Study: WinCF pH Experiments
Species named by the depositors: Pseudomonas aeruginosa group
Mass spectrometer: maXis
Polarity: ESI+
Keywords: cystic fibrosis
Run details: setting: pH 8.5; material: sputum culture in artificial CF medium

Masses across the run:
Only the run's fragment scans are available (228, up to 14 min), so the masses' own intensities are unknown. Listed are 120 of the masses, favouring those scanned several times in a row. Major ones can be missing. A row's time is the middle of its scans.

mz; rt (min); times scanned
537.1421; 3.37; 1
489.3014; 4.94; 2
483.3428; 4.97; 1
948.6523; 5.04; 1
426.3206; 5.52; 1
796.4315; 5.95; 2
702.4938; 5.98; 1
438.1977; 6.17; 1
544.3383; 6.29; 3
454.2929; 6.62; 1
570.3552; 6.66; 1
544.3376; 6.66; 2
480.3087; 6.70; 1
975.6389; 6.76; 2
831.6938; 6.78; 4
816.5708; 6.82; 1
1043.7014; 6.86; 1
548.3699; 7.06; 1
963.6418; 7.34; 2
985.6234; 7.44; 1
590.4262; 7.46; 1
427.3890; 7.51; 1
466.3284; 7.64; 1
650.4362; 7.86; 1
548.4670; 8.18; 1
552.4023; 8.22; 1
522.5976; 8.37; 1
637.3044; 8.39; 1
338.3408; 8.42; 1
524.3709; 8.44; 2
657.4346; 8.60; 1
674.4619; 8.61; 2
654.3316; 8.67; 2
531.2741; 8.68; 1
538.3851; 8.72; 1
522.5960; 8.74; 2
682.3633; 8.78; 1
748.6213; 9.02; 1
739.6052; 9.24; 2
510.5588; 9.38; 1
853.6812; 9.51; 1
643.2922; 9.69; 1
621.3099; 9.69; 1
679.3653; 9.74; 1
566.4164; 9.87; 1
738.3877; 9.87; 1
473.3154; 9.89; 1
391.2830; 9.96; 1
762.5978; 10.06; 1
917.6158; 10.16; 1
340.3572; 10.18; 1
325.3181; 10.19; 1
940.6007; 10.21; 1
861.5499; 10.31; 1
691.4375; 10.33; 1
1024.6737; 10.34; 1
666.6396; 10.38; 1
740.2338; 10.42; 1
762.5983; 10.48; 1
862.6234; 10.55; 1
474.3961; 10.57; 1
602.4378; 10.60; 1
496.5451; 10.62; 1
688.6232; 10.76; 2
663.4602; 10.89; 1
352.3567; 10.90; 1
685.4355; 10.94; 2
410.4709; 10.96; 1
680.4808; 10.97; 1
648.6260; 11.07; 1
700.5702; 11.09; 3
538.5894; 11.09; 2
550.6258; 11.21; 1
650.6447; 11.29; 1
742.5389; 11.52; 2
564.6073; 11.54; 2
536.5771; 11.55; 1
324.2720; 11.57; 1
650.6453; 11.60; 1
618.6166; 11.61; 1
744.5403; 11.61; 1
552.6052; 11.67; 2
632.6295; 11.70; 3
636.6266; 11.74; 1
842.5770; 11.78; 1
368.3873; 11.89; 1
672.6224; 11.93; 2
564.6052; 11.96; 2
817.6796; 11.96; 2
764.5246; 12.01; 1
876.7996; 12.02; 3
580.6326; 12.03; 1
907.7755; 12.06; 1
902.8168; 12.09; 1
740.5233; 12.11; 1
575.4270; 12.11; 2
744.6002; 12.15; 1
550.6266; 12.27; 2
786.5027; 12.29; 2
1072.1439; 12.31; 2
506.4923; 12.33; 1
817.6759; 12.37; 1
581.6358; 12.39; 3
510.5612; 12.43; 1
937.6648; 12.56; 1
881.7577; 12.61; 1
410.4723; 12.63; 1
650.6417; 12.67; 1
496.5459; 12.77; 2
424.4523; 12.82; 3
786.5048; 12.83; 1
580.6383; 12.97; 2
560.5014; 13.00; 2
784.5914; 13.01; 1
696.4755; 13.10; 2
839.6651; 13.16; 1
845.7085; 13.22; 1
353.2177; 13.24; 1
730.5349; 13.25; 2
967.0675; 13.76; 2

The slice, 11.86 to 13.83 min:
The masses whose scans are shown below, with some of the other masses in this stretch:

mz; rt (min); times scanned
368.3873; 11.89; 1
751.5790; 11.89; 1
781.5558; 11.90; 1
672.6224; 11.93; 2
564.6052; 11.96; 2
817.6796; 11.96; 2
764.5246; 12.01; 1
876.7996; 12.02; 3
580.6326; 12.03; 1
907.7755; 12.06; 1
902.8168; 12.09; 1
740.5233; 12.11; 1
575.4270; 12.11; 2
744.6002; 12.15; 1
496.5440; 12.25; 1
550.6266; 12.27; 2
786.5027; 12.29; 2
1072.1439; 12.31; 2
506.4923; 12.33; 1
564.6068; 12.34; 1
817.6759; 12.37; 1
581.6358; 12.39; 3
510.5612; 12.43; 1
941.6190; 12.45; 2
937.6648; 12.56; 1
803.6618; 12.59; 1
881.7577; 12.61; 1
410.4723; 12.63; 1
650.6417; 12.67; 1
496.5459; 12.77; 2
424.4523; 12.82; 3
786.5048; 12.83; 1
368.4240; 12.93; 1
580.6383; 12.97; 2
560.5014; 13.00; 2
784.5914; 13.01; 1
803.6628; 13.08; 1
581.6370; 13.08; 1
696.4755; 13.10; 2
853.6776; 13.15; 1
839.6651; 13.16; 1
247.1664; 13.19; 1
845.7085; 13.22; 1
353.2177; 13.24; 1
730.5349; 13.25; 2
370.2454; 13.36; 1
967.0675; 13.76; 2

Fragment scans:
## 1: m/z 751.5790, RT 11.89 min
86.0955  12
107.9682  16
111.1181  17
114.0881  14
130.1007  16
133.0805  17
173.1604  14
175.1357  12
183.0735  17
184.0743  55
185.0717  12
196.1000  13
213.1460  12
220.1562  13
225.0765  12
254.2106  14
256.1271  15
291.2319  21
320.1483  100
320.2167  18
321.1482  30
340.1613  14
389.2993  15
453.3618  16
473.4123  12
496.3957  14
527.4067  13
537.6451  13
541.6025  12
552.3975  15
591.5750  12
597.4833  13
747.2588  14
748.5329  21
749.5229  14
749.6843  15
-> Low-mass fragments fit 86.0955 C5H12N+. No confident formula. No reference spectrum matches.

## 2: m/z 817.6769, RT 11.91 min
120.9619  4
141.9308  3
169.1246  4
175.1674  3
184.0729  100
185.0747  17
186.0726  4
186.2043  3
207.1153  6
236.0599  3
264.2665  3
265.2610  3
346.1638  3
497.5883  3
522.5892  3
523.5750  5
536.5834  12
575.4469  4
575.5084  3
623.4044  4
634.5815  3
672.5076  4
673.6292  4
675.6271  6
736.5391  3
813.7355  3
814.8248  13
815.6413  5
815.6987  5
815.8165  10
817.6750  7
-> Tentatively the lipid PC O-38:2 (C46H90NO7P, [M+NH4]+). Confidence 0.57.
Peak formulas, by exact mass:
- m/z 184.0729 C5H15NO4P+
- m/z 817.6750 precursor

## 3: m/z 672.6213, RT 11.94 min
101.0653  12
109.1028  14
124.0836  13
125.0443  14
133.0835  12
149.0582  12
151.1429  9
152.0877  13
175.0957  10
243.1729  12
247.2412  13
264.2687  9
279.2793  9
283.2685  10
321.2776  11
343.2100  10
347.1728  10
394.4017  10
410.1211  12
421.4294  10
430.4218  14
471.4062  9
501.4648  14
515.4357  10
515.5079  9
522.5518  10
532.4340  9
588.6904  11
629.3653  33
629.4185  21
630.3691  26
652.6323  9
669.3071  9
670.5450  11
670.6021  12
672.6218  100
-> Best ion formula, uncertain: C42H83NNaO3+. This ion alone may not settle the call.

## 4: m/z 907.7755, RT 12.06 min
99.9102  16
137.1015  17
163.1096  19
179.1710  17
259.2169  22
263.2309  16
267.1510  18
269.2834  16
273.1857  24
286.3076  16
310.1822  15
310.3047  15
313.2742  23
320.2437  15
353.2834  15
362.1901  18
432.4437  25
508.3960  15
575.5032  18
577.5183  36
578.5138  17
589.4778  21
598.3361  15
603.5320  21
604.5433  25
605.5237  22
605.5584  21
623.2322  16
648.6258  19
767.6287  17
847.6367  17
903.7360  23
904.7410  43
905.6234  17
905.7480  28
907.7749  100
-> Ion formula C57H104NaO6+; adduct and structure open. This ion alone may not settle the call.

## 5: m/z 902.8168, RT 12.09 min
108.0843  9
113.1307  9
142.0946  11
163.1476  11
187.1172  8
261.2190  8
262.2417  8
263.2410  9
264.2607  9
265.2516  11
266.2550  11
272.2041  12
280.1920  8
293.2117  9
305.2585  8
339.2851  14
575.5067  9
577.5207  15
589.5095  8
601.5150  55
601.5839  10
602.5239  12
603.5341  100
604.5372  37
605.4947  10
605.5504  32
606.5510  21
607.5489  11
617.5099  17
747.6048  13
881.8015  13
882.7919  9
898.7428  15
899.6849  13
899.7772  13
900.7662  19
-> Lipid: TG 54:3 (C57H104O6, [M+NH4]+).
Peak formulas, by exact mass:
- m/z 163.1476 C12H19+
- m/z 265.2516 C18H33O+
- m/z 280.1920 C16H26NO3+
- m/z 293.2117 C18H29O3+
- m/z 577.5207 C37H69O4+
- m/z 601.5150 C39H69O4+
- m/z 602.5239 C39H70O4+•
- m/z 603.5341 C39H71O4+
- m/z 605.5504 C39H73O4+
- m/z 617.5099 C39H69O5+

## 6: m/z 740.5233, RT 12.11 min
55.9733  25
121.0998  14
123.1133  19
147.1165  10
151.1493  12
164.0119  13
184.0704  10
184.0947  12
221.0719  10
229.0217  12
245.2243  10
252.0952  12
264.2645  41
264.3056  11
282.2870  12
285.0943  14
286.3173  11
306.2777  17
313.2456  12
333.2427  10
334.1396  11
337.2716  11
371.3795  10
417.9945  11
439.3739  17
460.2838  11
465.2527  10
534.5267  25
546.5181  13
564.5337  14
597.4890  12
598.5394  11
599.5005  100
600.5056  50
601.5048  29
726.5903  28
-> Ion formula C41H75NO8P+; adduct and structure open. Confidence 0.99. Likely class: Glycerophospholipids.
Peak formulas, by exact mass:
- m/z 147.1165 C11H15+
- m/z 306.2777 C20H36NO+
- m/z 333.2427 C21H33O3+
- m/z 334.1396 C14H25NO6P+
- m/z 337.2716 C21H37O3+
- m/z 460.2838 C23H43NO6P+
- m/z 534.5267 C35H68NO2+
- m/z 564.5337 C36H70NO3+
- m/z 597.4890 C39H65O4+
- m/z 598.5394 C36H72NO5+
- m/z 599.5005 C39H67O4+

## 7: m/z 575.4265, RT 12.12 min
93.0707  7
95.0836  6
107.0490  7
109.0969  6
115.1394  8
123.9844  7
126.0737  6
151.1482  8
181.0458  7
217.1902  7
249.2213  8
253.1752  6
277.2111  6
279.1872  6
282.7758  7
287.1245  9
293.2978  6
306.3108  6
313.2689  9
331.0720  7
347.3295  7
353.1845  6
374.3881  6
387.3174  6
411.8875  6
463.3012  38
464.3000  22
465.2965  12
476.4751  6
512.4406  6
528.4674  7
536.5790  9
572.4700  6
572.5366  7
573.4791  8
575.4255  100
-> Best ion formula, uncertain: C33H60NaO6+. A better scan would help confirm this.

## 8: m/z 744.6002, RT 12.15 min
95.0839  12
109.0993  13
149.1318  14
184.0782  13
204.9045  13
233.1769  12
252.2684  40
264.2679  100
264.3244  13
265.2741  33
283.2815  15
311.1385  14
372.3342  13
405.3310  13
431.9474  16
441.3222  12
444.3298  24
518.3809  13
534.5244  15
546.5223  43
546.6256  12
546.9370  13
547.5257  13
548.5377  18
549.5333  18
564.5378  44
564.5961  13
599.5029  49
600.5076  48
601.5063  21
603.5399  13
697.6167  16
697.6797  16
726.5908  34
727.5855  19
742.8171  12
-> Best ion formula, uncertain: C42H82NO9+. Confidence 0.73. Likely class: Sphingolipids.
Peak formulas, by exact mass:
- m/z 149.1318 C11H17+
- m/z 233.1769 C15H23NO+•
- m/z 252.2684 C17H34N+
- m/z 264.2679 C18H34N+
- m/z 441.3222 C25H45O6+
- m/z 444.3298 C24H46NO6+
- m/z 534.5244 C35H68NO2+
- m/z 546.5223 C36H68NO2+
- m/z 548.5377 C36H70NO2+
- m/z 564.5378 C36H70NO3+
- m/z 599.5029 C39H67O4+
- m/z 600.5076 C39H68O4+•
- m/z 601.5063 C35H69O7+
- m/z 726.5908 C42H80NO8+ (H2O lost)

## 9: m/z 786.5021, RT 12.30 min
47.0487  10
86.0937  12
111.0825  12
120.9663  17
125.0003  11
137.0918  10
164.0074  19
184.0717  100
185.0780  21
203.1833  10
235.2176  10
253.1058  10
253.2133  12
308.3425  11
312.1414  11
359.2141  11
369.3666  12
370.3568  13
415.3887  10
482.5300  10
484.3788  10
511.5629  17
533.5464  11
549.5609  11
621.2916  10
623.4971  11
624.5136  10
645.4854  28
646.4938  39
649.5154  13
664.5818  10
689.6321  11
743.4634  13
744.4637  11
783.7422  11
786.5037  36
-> Best ion formula, uncertain: C43H74NNaO8P+. This ion alone may not settle the call. Confidence 0.78.
Peak formulas, by exact mass:
- m/z 47.0487 C2H7O+
- m/z 164.0074 C2H8NNaO4P+
- m/z 253.2133 C14H30NaO2+
- m/z 415.3887 C27H52NaO+
- m/z 482.5300 C32H68NO+
- m/z 649.5154 C41H70NaO4+
- m/z 743.4634 C41H69NaO8P+ (C2H5N lost)
- m/z 786.5037 precursor

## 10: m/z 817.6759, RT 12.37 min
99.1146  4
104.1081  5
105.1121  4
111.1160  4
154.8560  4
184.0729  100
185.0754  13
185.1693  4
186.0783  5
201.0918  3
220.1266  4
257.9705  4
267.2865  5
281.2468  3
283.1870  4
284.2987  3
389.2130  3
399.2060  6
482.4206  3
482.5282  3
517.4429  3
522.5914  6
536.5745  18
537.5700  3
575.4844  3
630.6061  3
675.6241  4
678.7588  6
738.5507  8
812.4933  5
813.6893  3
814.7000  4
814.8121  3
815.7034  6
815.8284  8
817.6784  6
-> Best ion formula, uncertain: C46H94N2O7P+. A better scan would help confirm this. Confidence 0.64.
Peak formulas, by exact mass:
- m/z 111.1160 C8H15+
- m/z 184.0729 C5H15NO4P+
- m/z 536.5745 C36H74NO+
- m/z 817.6784 precursor

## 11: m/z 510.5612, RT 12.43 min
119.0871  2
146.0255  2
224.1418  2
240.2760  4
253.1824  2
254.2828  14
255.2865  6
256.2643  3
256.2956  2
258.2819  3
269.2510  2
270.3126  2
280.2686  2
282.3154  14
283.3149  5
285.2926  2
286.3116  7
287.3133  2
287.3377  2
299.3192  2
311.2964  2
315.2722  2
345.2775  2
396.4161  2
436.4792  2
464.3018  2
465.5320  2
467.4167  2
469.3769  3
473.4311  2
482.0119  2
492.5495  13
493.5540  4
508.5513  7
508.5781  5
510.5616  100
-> Best ion formula, uncertain: C34H72NO+.

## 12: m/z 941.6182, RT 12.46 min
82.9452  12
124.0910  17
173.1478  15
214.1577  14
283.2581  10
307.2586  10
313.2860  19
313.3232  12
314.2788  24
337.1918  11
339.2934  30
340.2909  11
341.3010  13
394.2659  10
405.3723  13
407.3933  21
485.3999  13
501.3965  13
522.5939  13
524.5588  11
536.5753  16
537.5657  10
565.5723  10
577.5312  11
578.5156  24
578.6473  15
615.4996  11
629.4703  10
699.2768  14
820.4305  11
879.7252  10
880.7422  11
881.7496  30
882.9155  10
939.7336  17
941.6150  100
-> Best ion formula, uncertain: C51H90O13P+. A better scan would help confirm this.

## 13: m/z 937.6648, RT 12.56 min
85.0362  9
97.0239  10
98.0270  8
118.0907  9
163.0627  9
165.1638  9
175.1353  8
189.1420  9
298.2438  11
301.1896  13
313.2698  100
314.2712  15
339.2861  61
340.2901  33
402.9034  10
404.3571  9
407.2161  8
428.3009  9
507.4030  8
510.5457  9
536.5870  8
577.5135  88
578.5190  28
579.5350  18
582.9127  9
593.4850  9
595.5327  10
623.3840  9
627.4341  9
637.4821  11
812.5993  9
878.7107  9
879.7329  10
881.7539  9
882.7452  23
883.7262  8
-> Best ion formula, uncertain: C52H94N2O10P+.

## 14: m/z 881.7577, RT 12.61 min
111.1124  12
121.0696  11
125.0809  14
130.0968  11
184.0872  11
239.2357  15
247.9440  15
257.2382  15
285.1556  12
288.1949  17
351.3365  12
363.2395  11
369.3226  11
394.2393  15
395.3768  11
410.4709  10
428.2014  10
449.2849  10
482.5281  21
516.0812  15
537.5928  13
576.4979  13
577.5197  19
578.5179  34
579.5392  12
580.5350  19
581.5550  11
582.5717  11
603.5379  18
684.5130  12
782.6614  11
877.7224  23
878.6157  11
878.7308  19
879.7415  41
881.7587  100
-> Ion formula C55H102NaO6+; adduct and structure open. This ion alone may not settle the call.

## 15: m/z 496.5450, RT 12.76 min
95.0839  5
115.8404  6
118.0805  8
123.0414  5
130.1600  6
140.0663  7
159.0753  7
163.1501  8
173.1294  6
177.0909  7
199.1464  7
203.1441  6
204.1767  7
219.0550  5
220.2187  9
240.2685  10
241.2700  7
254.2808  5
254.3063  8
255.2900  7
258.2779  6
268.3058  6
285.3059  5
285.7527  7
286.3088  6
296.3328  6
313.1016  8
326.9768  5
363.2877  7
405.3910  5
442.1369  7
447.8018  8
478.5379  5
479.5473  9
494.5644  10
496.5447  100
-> Best ion formula, uncertain: C33H70NO+.

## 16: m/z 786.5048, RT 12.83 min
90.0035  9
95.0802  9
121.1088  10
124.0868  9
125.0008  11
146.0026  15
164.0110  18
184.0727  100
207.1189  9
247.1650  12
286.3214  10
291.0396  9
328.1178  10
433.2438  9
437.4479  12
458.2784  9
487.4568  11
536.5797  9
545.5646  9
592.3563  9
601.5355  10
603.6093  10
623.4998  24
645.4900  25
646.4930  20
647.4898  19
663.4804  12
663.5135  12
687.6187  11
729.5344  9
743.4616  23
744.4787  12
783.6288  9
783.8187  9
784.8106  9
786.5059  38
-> Best ion formula, uncertain: C43H74NNaO8P+. Confidence 0.57.
Peak formulas, by exact mass:
- m/z 247.1650 C14H24NaO2+
- m/z 328.1178 C18H18NO5+
- m/z 743.4616 C41H69NaO8P+ (C2H5N lost)
- m/z 786.5059 precursor

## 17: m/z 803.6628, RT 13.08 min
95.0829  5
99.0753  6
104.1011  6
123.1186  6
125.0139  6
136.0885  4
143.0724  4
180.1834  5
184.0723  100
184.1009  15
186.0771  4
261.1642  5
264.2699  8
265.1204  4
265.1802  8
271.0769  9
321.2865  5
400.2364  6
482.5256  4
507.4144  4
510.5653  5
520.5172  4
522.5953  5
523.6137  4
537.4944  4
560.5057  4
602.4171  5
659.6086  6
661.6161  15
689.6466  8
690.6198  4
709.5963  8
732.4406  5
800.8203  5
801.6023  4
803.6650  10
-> Tentatively the lipid SM 40:1;O3 (C45H91N2O7P, [M+H]+). Confidence 0.57.
Peak formulas, by exact mass:
- m/z 184.0723 C5H15NO4P+
- m/z 261.1642 C20H21+
- m/z 264.2699 C18H34N+
- m/z 265.1802 C16H25O3+
- m/z 507.4144 C28H60O5P+
- m/z 522.5953 C36H76N+
- m/z 803.6650 precursor

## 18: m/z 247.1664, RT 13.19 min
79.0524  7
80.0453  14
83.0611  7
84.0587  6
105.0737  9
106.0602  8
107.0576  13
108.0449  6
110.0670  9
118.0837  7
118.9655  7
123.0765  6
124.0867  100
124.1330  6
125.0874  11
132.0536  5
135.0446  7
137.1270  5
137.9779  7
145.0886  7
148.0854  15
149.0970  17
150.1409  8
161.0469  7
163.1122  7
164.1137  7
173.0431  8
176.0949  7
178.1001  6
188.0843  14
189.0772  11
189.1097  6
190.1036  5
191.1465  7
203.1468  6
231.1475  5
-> Best ion formula, uncertain: C12H19N6+. A better scan would help confirm this. Confidence 0.89.
Peak formulas, by exact mass:
- m/z 83.0611 C4H7N2+
- m/z 124.0867 C6H10N3+

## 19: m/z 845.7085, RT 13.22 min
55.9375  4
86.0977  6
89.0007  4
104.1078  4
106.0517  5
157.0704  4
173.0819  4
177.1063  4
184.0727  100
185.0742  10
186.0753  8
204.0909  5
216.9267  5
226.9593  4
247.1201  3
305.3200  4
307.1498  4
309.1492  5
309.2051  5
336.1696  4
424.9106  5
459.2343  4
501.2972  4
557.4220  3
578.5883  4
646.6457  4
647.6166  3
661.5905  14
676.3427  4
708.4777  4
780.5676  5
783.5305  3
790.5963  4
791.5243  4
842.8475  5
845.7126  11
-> Best ion formula, uncertain: C48H98N2O7P+. Confidence 0.74. Likely class: Glycerophospholipids.
Peak formulas, by exact mass:
- m/z 184.0727 C5H15NO4P+
- m/z 305.3200 C22H41+
- m/z 309.2051 C18H29O4+
- m/z 646.6457 C43H84NO2+
- m/z 661.5905 C39H82O5P+
- m/z 845.7126 precursor

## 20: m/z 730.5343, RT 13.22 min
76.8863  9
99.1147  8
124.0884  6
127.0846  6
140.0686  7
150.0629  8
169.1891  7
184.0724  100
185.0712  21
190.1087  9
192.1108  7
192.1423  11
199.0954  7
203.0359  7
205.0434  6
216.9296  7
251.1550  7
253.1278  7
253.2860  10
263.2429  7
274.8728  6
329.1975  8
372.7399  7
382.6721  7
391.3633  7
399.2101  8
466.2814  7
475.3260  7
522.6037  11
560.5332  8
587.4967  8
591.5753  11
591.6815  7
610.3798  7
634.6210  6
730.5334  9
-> PC 32:2, C40H76NO8P, [M+H]+; phosphatidylcholine by its class-specific fragments.
Peak formulas, by exact mass:
- m/z 184.0724 C5H15NO4P+
- m/z 199.0954 C10H15O4+
- m/z 730.5334 precursor

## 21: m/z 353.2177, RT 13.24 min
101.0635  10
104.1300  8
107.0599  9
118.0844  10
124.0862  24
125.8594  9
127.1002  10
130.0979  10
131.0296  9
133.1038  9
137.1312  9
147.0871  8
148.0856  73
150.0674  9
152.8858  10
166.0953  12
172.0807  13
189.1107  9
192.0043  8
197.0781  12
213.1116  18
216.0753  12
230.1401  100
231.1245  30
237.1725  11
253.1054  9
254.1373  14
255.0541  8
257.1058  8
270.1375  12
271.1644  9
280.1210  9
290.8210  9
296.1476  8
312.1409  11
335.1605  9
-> Low-mass fragments fit 124.0862 C6H10N3+, 107.0599 C6H7N2+. No confident formula. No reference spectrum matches.

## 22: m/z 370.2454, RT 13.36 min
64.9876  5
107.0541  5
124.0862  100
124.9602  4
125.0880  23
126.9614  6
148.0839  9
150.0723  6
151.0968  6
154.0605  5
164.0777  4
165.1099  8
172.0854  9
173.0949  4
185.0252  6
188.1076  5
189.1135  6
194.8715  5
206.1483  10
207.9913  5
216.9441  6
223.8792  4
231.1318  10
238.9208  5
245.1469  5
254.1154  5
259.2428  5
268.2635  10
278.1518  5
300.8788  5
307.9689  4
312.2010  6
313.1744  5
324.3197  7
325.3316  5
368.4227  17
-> Low-mass fragments fit 154.0605 C6H8N3O2+, 124.0862 C6H10N3+. No confident formula. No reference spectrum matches.

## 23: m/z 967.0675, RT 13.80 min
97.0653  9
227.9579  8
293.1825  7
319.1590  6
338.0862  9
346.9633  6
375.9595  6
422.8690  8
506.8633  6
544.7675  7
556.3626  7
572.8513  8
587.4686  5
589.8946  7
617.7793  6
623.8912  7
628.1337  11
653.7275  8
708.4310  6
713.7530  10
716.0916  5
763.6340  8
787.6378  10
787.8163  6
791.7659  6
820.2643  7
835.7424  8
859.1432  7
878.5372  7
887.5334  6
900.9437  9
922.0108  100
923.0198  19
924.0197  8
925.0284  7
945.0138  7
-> Neutral losses: C2H7N to 922.0108. Low-mass fragments fit 97.0653 C6H9O+. No confident formula. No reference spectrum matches.

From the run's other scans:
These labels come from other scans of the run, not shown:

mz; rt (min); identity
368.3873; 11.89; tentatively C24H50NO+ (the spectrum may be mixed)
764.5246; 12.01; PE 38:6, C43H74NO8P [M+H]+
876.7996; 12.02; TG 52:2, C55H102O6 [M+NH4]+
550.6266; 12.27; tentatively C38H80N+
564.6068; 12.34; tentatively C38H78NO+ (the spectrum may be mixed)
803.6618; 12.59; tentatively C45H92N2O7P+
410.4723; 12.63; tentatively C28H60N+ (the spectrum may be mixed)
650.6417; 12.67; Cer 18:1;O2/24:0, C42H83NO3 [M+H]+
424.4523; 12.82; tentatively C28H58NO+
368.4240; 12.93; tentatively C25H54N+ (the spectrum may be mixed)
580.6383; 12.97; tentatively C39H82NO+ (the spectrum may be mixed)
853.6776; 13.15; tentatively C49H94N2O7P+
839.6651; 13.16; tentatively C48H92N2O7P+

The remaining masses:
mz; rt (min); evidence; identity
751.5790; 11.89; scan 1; not assigned
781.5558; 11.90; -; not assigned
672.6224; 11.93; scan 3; tentatively C42H83NNaO3+
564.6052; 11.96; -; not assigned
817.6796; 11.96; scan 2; tentatively PC O-38:2, C46H90NO7P [M+NH4]+
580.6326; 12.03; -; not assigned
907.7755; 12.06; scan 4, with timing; probably [M+Na]+ of the molecule that gives 902.8168 (TG 54:3)
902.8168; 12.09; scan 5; TG 54:3, C57H104O6 [M+NH4]+
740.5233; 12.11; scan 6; C41H75NO8P+
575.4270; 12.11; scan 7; tentatively C33H60NaO6+
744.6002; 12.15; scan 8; tentatively C42H82NO9+
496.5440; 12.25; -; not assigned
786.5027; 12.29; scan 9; tentatively C43H74NNaO8P+
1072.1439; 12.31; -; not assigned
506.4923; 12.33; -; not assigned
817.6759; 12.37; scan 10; tentatively C46H94N2O7P+
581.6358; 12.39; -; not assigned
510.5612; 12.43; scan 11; tentatively C34H72NO+
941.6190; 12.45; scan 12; tentatively C51H90O13P+
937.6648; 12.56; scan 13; tentatively C52H94N2O10P+
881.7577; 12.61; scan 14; probably C55H102NaO6+
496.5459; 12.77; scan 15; tentatively C33H70NO+
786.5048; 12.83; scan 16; tentatively C43H74NNaO8P+
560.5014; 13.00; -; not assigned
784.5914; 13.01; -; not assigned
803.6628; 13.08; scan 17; tentatively SM 40:1;O3, C45H91N2O7P [M+H]+
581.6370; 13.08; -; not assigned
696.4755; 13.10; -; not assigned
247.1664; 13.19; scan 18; tentatively C12H19N6+
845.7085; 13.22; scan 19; tentatively C48H98N2O7P+
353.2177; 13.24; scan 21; not assigned
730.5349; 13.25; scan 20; PC 32:2, C40H76NO8P [M+H]+
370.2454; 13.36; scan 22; not assigned
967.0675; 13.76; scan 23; not assigned

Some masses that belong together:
- At 12.09 min, 2 masses probably come from one molecule, TG 54:3 (C57H104O6): 902.8168 [M+NH4]+ and 907.7755 [M+Na]+.